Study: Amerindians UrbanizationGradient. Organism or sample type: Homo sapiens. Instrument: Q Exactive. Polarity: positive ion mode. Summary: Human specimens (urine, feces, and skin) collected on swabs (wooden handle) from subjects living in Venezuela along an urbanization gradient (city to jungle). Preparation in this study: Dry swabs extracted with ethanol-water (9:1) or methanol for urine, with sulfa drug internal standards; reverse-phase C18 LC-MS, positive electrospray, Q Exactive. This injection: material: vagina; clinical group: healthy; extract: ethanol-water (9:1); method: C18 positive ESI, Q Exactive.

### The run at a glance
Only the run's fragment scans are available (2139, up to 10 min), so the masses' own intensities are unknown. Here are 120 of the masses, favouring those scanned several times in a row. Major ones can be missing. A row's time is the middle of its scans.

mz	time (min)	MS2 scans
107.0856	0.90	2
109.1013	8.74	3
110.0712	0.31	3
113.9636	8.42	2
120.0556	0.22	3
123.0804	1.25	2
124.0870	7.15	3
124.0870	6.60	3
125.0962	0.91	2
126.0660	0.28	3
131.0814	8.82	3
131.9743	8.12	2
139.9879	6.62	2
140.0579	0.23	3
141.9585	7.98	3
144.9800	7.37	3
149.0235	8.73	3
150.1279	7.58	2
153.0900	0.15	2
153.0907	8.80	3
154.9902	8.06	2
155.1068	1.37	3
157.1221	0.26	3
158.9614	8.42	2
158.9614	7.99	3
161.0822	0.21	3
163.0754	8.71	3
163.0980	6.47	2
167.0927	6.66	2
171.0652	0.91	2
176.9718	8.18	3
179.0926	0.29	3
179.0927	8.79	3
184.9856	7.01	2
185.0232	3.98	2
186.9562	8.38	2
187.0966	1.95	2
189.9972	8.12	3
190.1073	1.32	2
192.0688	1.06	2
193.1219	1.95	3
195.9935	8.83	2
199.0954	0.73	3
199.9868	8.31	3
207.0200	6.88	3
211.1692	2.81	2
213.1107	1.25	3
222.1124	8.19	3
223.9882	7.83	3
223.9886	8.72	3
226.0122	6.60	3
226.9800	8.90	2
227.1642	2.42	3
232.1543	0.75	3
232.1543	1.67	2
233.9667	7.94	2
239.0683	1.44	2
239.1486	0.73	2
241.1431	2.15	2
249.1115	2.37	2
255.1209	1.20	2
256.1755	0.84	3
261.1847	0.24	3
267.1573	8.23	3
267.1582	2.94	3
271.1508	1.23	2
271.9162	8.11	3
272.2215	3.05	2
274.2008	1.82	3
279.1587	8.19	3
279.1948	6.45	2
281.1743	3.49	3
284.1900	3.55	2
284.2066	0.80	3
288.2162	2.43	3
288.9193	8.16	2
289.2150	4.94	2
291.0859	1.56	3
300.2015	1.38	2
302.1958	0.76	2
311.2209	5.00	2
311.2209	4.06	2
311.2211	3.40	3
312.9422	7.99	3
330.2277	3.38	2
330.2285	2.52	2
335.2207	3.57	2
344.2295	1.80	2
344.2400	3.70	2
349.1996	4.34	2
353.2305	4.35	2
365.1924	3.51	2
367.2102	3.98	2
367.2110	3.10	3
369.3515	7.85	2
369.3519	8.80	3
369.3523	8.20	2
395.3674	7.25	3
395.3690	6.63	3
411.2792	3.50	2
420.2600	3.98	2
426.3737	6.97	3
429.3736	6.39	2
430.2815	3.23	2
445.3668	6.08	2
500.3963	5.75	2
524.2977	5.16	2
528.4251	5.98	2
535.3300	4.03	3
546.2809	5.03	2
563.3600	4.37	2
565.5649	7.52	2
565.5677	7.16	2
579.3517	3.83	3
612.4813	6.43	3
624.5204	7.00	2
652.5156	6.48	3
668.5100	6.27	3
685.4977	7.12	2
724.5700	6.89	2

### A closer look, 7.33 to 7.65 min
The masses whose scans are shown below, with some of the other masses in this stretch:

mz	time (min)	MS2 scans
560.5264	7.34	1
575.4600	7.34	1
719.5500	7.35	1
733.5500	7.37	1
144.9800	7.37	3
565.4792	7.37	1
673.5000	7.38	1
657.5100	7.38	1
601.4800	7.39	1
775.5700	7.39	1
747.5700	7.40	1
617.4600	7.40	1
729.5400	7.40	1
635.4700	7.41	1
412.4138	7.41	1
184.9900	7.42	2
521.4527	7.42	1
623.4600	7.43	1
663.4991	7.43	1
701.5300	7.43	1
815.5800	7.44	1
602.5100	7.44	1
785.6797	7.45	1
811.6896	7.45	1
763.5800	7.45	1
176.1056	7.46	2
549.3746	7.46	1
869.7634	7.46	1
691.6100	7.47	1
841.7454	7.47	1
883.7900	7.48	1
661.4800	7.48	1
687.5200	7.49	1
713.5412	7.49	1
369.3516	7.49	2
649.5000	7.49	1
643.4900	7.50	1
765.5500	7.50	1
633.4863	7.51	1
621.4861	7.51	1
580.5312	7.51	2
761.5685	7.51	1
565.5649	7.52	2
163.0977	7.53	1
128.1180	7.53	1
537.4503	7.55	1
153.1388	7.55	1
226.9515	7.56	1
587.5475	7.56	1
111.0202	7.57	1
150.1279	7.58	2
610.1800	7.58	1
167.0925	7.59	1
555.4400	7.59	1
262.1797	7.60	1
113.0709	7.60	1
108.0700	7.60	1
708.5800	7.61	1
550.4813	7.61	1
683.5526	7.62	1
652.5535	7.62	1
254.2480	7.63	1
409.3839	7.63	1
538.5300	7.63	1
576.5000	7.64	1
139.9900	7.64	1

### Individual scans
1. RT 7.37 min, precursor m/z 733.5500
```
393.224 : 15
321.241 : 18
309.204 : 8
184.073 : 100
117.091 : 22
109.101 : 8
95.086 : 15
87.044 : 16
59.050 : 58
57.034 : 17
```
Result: Tentative composition C39H78N2O8P+. This scan alone may not settle the call.
Peak formulas, by exact mass:
m/z 184.073 C5H15NO4P+
m/z 117.091 C6H13O2+
m/z 109.101 C8H13+
m/z 95.086 C7H11+
m/z 87.044 C4H7O2+
m/z 59.050 C3H7O+
m/z 57.034 C3H5O+

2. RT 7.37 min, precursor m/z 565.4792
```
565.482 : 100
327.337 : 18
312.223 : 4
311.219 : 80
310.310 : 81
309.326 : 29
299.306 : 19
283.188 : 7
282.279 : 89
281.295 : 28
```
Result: Tentative formulas, best first: C30H65N2O7+ 0.15.

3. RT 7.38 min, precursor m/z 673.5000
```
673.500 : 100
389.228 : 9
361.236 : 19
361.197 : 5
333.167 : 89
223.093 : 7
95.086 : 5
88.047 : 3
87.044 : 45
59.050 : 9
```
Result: By mass alone: 95.086 C7H11+, 87.044 C4H7O2+, 59.050 C3H7O+. Tentative formulas, best first: C39H70NaO7+ 0.15.

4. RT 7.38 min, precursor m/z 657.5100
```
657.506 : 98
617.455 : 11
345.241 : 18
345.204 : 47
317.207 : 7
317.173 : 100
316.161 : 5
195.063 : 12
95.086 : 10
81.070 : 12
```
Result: By mass alone: 95.086 C7H11+, 81.070 C6H9+.

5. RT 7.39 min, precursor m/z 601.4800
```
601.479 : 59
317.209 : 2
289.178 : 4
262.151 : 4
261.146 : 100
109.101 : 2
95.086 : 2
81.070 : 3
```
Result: Tentative composition C36H66NaO5+. Another ion of the same compound would help confirm this.
Peak formulas, by exact mass:
m/z 601.479 precursor
m/z 289.178 C16H26NaO3+
m/z 261.146 C14H22NaO3+

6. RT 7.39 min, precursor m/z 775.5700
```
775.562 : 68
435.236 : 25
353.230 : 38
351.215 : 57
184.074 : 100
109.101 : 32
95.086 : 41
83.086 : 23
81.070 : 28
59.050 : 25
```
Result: By mass alone: 109.101 C8H13+, 95.086 C7H11+, 83.086 C6H11+, 81.070 C6H9+, 59.050 C3H7O+.

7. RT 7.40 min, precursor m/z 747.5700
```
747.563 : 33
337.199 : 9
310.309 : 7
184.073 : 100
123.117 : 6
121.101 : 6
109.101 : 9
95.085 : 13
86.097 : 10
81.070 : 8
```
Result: By mass alone: 123.117 C9H15+, 109.101 C8H13+, 95.085 C7H11+, 86.097 C5H12N+, 81.070 C6H9+.

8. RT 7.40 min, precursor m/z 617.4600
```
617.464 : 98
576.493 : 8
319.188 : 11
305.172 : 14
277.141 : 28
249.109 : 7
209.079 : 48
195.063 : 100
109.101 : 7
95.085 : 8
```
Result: By mass alone: 109.101 C8H13+, 95.085 C7H11+.

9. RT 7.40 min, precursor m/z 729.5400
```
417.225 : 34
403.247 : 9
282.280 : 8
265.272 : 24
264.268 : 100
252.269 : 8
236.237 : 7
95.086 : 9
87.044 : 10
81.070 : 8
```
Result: By mass alone: 95.086 C7H11+, 87.044 C4H7O2+, 81.070 C6H9+.

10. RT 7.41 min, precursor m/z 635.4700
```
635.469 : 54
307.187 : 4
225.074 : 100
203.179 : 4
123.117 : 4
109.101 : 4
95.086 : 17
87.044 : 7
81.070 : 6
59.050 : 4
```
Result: By mass alone: 95.086 C7H11+, 87.044 C4H7O2+, 81.070 C6H9+.

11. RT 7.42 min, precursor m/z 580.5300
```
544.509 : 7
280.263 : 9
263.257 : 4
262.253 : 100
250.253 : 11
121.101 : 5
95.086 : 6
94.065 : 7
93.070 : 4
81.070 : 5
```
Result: Likely formula C36H69NO4 ([M+H]+, ion C36H70NO4+). Likely class: Fatty Acyls.
Peak formulas, by exact mass:
m/z 544.509 C36H66NO2+ loss of 2 H2O
m/z 280.263 C18H34NO+
m/z 262.253 C18H32N+
m/z 250.253 C17H32N+
m/z 95.086 C7H11+
m/z 94.065 C6H8N+
m/z 93.070 C7H9+
m/z 81.070 C6H9+

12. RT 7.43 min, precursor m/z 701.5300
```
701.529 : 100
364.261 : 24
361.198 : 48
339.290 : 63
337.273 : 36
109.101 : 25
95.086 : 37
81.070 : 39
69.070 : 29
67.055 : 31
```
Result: By mass alone: 109.101 C8H13+, 95.086 C7H11+, 81.070 C6H9+, 69.070 C5H9+, 67.055 C5H7+. Tentative formulas, best first: C38H73N2O9+ 0.12.

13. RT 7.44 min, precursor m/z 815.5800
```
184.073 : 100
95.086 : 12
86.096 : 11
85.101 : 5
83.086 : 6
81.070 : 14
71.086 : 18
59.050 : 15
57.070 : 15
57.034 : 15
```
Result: By mass alone: 95.086 C7H11+, 86.096 C5H12N+, 85.101 C6H13+, 83.086 C6H11+, 81.070 C6H9+, 71.086 C5H11+, 59.050 C3H7O+, 57.070 C4H9+, 57.034 C3H5O+.

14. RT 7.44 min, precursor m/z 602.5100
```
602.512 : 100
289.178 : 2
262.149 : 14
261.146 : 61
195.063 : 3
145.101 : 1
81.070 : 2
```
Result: Probably Cer 36:2;O3, C36H69NO4, as [M+Na]+. Another ion of the same compound would help confirm this.
Peak formulas, by exact mass:
m/z 602.512 precursor
m/z 261.146 C14H22NaO3+
m/z 195.063 C8H12NaO4+

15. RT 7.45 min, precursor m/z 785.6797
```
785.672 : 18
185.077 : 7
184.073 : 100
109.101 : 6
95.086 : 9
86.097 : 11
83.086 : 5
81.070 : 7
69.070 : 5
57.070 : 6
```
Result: By mass alone: 109.101 C8H13+, 95.086 C7H11+, 86.097 C5H12N+, 81.070 C6H9+, 57.070 C4H9+.

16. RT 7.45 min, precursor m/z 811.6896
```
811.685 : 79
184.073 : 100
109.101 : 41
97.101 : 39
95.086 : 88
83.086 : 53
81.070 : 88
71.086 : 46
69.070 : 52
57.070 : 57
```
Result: By mass alone: 109.101 C8H13+, 97.101 C7H13+, 95.086 C7H11+, 83.086 C6H11+, 81.070 C6H9+, 71.086 C5H11+, 69.070 C5H9+, 57.070 C4H9+.

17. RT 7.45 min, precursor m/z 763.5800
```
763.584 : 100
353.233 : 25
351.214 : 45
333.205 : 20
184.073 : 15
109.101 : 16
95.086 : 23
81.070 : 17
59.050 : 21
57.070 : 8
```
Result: By mass alone: 109.101 C8H13+, 95.086 C7H11+, 81.070 C6H9+, 59.050 C3H7O+, 57.070 C4H9+.

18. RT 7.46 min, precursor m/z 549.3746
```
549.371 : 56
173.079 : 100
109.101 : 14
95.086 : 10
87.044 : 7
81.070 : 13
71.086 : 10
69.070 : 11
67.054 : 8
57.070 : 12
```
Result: Tentative composition C34H54NaO2S+. Another ion of the same compound would help confirm this.

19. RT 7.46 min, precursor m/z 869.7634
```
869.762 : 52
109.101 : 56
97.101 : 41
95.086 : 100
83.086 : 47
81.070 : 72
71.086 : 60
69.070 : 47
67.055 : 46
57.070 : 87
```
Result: Tentative composition C56H101O6+.
Peak formulas, by exact mass:
m/z 869.762 precursor
m/z 109.101 C8H13+
m/z 97.101 C7H13+
m/z 95.086 C7H11+
m/z 83.086 C6H11+
m/z 81.070 C6H9+
m/z 71.086 C5H11+
m/z 69.070 C5H9+
m/z 67.055 C5H7+
m/z 57.070 C4H9+

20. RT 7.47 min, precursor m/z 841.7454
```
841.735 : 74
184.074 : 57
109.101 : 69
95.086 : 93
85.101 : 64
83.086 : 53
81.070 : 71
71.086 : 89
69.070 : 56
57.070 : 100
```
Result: By mass alone: 109.101 C8H13+, 95.086 C7H11+, 85.101 C6H13+, 83.086 C6H11+, 81.070 C6H9+, 71.086 C5H11+, 69.070 C5H9+, 57.070 C4H9+.

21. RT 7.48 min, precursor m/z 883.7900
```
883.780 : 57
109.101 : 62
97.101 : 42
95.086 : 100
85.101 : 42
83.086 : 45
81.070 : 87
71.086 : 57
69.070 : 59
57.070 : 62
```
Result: By mass alone: 109.101 C8H13+, 97.101 C7H13+, 95.086 C7H11+, 85.101 C6H13+, 83.086 C6H11+, 81.070 C6H9+, 71.086 C5H11+, 69.070 C5H9+, 57.070 C4H9+.

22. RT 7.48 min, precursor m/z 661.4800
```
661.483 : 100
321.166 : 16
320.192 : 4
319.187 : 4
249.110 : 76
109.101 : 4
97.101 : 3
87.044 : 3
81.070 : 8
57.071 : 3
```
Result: By mass alone: 81.070 C6H9+. Tentative formulas, best first: C38H65N2O7+ 0.16.

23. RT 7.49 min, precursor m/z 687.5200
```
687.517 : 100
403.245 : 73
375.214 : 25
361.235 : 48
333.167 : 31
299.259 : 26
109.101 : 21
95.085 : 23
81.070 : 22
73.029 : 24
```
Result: By mass alone: 109.101 C8H13+, 95.085 C7H11+, 81.070 C6H9+, 73.029 C3H5O2+.

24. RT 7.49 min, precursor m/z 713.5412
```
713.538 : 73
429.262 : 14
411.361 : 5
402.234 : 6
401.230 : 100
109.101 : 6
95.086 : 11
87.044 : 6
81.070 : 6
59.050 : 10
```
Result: By mass alone: 109.101 C8H13+, 95.086 C7H11+, 87.044 C4H7O2+, 81.070 C6H9+, 59.050 C3H7O+.

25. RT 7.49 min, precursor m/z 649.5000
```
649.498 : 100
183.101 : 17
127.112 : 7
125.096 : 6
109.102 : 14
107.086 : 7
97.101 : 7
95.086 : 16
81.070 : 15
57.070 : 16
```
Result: By mass alone: 127.112 C8H15O+, 109.102 C8H13+, 107.086 C8H11+, 97.101 C7H13+, 95.086 C7H11+, 81.070 C6H9+, 57.070 C4H9+.

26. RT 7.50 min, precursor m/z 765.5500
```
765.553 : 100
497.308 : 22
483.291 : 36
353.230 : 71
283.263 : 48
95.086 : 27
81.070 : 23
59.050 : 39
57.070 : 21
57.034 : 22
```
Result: By mass alone: 95.086 C7H11+, 81.070 C6H9+, 59.050 C3H7O+, 57.070 C4H9+, 57.034 C3H5O+.

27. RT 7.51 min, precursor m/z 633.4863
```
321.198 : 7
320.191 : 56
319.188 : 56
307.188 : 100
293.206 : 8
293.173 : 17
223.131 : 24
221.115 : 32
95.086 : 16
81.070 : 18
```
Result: By mass alone: 95.086 C7H11+, 81.070 C6H9+.

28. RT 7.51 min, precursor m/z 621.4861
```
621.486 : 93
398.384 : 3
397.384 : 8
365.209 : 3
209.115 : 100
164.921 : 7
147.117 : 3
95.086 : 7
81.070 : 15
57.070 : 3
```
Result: By mass alone: 95.086 C7H11+, 81.070 C6H9+.

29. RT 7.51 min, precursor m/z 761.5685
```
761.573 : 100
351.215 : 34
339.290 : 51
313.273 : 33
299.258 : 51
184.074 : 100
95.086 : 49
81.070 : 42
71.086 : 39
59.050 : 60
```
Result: By mass alone: 95.086 C7H11+, 81.070 C6H9+, 71.086 C5H11+, 59.050 C3H7O+.

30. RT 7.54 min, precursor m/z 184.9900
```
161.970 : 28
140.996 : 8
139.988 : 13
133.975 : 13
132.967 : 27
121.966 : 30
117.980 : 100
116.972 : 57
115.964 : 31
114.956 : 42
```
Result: Reads as inorganic or metal-containing ion.

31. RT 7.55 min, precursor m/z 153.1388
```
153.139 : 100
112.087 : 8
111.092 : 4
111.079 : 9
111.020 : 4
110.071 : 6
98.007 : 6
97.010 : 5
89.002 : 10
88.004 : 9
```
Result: Ion formula C9H17N2+; adduct and structure open. This scan alone may not settle the call.

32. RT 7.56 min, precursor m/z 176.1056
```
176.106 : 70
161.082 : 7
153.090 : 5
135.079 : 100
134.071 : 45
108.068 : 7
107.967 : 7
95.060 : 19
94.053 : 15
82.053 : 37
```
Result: By mass alone: 134.071 C7H8N3+.

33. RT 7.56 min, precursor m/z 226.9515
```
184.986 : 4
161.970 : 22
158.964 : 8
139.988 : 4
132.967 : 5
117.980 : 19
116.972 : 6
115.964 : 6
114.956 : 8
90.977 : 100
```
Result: Reads as salt cluster ion.

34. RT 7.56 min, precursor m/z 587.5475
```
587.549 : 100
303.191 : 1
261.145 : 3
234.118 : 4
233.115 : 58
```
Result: Tentative composition C36H72N2NaO2+. Another ion of the same compound would help confirm this.

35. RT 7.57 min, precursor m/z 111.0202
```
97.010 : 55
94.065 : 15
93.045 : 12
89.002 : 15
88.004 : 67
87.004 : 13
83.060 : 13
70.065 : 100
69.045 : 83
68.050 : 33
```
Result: Unknown.

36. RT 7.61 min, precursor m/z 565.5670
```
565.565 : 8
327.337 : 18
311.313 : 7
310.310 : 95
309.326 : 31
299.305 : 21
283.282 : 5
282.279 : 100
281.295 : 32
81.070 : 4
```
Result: Likely N-[2-(hexadecanoylamino)ethyl]octadecanamide, CCCCCCCCCCCCCCCCCC(=O)NCCNC(=O)CCCCCCCCCCCCCCC or a close isomer (C36H72N2O2, [M+H]+). Likely class: Fatty Acyls.
Peak formulas, by exact mass:
m/z 565.565 precursor
m/z 327.337 C20H43N2O+
m/z 310.310 C20H40NO+
m/z 309.326 C20H41N2+
m/z 299.305 C18H39N2O+
m/z 282.279 C18H36NO+
m/z 281.295 C18H37N2+
m/z 81.070 C6H9+

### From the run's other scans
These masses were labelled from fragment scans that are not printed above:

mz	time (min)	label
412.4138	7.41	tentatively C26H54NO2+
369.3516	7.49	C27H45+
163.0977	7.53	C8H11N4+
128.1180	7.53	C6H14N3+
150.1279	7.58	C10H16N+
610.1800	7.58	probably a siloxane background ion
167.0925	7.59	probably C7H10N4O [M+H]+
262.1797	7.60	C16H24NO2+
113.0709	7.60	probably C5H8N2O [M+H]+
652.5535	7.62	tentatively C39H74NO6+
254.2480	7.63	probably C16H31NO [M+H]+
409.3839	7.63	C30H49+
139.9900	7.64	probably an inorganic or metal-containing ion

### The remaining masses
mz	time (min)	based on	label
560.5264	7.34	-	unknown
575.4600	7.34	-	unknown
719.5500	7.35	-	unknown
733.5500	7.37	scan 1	tentatively C39H78N2O8P+
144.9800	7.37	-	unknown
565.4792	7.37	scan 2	unknown
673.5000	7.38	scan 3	unknown
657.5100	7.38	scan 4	unknown
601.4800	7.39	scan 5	tentatively C36H66NaO5+
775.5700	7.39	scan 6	unknown
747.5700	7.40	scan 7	unknown
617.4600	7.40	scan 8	unknown
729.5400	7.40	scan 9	unknown
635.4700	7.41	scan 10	unknown
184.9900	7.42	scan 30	probably an inorganic or metal-containing ion
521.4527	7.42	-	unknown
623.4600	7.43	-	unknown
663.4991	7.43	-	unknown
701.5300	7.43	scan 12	unknown
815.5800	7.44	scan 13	unknown
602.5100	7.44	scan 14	likely Cer 36:2;O3, C36H69NO4 [M+Na]+
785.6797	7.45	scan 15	unknown
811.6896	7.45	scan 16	unknown
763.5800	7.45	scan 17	unknown
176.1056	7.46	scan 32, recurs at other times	unknown (perhaps background, or a peak's tail)
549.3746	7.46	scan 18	tentatively C34H54NaO2S+
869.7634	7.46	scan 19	tentatively C56H101O6+
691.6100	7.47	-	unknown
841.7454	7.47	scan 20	unknown
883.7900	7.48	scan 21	unknown
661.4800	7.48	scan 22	unknown
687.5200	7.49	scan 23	unknown
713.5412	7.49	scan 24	unknown
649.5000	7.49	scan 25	unknown
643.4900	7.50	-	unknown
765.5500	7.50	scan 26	unknown
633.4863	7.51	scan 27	unknown
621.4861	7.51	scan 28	unknown
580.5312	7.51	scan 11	probably C36H69NO4 [M+H]+
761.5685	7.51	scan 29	unknown
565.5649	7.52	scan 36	likely N-[2-(hexadecanoylamino)ethyl]octadecanamide or an isomer, C36H72N2O2 [M+H]+, usually a lab contaminant
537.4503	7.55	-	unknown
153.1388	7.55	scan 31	probably C9H17N2+
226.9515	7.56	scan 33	probably a salt cluster ion
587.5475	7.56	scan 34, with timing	probably [M+Na]+ of the molecule that gives 565.5649 (likely N-[2-(hexadecanoylamino)ethyl]octadecanamide or an isomer), usually a lab contaminant
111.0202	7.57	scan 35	unknown
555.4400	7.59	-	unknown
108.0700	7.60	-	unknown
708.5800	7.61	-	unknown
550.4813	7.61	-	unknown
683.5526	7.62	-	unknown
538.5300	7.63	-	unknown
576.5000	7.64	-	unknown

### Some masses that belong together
- At 7.52 min, 2 masses probably come from one molecule, likely N-[2-(hexadecanoylamino)ethyl]octadecanamide or an isomer (C36H72N2O2), usually a lab contaminant: 565.5649 [M+H]+ and 587.5475 [M+Na]+.